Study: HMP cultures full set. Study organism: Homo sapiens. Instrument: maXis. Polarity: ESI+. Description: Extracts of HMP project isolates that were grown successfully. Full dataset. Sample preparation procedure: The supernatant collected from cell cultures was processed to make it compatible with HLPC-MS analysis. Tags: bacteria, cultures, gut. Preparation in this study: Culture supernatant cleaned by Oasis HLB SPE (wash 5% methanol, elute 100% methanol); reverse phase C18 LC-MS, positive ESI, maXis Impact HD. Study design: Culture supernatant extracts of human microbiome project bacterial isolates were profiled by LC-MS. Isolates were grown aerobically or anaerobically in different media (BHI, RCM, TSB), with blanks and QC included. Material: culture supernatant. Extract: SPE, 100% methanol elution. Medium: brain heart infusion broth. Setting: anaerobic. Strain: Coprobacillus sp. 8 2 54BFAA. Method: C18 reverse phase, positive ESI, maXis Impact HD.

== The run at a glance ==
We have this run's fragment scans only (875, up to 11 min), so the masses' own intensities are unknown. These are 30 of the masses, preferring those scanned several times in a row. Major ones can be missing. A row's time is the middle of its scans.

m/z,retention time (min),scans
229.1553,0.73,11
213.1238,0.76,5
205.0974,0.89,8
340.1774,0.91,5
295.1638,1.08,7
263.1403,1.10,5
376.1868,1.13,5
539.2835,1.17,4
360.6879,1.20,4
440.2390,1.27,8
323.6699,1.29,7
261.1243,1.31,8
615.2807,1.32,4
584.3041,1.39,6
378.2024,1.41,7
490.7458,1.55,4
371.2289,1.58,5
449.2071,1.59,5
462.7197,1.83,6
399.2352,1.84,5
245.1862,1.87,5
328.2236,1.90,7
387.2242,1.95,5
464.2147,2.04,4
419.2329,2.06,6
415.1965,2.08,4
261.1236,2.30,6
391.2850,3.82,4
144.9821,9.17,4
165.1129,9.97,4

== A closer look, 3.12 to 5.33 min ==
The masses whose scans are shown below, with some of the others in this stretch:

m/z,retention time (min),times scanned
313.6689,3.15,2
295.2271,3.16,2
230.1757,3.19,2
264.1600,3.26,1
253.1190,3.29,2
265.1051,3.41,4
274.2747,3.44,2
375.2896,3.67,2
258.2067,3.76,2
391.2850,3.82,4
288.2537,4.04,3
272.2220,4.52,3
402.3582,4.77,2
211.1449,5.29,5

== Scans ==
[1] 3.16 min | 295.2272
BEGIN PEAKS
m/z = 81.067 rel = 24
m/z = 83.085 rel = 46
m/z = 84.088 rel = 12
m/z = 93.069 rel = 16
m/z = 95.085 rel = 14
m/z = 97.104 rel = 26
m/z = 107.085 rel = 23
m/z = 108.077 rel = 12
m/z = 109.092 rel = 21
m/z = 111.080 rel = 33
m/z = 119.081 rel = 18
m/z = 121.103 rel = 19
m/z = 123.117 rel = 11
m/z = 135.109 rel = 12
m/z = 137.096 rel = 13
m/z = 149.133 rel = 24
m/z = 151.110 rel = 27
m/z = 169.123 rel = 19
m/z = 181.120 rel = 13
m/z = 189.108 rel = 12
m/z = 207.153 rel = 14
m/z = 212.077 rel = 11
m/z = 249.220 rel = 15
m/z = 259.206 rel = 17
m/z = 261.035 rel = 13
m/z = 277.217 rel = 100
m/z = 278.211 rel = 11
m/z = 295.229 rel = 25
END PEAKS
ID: Ion formula C18H31O3+; adduct and structure open. (p = 1.00).
Peaks: 83.085 C6H11+; 93.069 C7H9+; 95.085 C7H11+; 107.085 C8H11+; 111.080 C7H11O+; 123.117 C9H15+; 137.096 C9H13O+; 149.133 C11H17+; 169.123 C10H17O2+; 249.220 C17H29O+ (CH2O2 lost); 259.206 C18H27O+ (2 H2O lost); 277.217 C18H29O2+ (H2O lost); 295.229 precursor

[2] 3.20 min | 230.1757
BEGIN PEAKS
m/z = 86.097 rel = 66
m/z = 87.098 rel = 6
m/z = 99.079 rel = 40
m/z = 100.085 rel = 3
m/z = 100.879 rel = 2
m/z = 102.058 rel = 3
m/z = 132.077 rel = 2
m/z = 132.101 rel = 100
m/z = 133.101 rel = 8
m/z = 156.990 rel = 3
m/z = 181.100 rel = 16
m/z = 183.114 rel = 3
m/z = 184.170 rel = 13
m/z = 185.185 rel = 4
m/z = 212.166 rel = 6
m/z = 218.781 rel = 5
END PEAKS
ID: Likely formula C12H23NO3 ([M+H]+, ion C12H24NO3+). (p = 0.99).
Peaks: 86.097 C5H12N+; 99.079 C6H11O+; 132.101 C6H14NO2+ (C6H10O lost); 133.101 C10H13+; 184.170 C11H22NO+ (CH2O2 lost); 212.166 C12H22NO2+ (H2O lost)

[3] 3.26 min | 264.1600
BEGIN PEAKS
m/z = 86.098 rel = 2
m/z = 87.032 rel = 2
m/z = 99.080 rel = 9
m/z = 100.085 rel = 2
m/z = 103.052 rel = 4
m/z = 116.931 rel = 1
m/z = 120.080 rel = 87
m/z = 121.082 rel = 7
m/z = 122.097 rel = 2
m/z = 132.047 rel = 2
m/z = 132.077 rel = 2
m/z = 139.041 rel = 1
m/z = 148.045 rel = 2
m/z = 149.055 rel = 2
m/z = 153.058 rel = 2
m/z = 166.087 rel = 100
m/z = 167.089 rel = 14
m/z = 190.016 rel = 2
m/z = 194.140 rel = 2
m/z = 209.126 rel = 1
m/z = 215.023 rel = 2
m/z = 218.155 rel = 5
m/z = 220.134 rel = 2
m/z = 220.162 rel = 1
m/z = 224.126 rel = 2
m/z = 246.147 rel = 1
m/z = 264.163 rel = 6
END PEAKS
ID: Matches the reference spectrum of Phe-C6:0. Formula C15H21NO3, ion [M+H]+, structure CCCCCC(=O)NC(Cc1ccccc1)C(=O)O.
Peaks: 99.080 C6H11O+ (piece *C(=O)CCCCC); 166.087 C9H12NO2+ (piece *NC(Cc1ccccc1)C(=O)O); 218.155 C14H20NO+ (CH2O2 lost)

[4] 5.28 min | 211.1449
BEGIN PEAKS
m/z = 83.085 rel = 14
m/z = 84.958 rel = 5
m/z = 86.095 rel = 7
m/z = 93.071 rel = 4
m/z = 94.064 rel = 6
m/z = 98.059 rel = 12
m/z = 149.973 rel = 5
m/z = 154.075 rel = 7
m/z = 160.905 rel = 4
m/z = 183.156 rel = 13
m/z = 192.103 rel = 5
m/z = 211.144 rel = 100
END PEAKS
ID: Likely formula C11H18N2O2 ([M+H]+, ion C11H19N2O2+).

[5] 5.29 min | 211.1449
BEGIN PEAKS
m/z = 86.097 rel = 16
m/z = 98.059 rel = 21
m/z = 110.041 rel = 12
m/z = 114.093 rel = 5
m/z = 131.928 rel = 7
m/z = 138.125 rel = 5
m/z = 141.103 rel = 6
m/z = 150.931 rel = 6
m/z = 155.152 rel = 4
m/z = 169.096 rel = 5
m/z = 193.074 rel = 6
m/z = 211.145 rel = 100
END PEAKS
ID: Likely formula C11H18N2O2 ([M+H]+, ion C11H19N2O2+). (p = 0.88).
Possible structures for C11H18N2O2 [M+H]+ (probability): Cyclo(proline-leucine), CC(C)CC1NC(=O)C2CCCN2C1=O (0.38); 3-but-3-enyl-5-methyl-5-propylimidazolidine-2,4-dione, C=CCCN1C(=O)NC(C)(CCC)C1=O (0.03); none of these (0.59)
Peaks: 86.097 C5H12N+; 98.059 C5H8NO+; 141.103 C7H13N2O+ (C4H6O lost); 169.096 C8H13N2O2+ (C3H6 lost); 211.145 precursor

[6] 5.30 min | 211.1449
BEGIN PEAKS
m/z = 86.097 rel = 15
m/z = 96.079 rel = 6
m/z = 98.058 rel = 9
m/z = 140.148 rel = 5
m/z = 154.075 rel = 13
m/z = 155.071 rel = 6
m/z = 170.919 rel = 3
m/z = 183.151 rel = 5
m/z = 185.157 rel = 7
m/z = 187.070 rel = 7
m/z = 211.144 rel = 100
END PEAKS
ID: Likely formula C11H18N2O2 ([M+H]+, ion C11H19N2O2+).

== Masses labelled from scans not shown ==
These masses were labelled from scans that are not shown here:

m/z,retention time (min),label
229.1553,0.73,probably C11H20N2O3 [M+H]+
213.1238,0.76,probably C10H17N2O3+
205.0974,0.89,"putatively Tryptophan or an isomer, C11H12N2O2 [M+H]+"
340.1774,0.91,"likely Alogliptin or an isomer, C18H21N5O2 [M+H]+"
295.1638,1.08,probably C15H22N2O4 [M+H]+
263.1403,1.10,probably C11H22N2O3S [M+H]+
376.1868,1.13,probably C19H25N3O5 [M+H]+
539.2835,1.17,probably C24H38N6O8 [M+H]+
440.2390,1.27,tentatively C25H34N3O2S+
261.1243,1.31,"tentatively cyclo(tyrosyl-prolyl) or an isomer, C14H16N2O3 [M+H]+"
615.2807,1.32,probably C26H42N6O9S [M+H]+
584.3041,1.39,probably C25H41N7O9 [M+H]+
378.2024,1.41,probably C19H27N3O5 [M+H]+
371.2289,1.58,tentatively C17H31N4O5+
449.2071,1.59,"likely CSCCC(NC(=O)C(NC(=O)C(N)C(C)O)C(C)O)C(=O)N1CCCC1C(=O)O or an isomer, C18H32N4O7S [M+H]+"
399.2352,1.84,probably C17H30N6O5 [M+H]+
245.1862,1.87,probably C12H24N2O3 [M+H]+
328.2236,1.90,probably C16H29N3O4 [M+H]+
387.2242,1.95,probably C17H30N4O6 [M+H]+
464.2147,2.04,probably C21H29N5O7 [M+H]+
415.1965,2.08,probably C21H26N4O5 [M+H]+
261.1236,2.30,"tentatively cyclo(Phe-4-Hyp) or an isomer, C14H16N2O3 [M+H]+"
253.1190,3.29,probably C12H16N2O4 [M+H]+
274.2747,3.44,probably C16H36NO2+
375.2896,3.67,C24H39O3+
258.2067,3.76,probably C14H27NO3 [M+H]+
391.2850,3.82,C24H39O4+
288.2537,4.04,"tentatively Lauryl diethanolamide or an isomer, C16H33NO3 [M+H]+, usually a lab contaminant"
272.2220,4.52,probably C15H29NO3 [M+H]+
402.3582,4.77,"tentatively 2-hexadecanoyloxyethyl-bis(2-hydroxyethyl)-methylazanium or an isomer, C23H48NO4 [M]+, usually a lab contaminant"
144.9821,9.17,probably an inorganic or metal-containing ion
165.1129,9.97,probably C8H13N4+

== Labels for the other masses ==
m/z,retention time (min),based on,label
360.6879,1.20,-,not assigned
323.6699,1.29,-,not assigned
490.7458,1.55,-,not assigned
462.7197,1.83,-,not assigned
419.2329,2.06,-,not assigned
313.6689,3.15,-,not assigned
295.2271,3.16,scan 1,C18H31O3+
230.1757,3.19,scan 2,probably C12H23NO3 [M+H]+
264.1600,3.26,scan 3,"putatively Phe-C6:0, C15H21NO3 [M+H]+"
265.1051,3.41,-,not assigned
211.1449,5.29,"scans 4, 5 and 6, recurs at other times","probably C11H18N2O2 [M+H]+ (perhaps background, or a peak's tail)"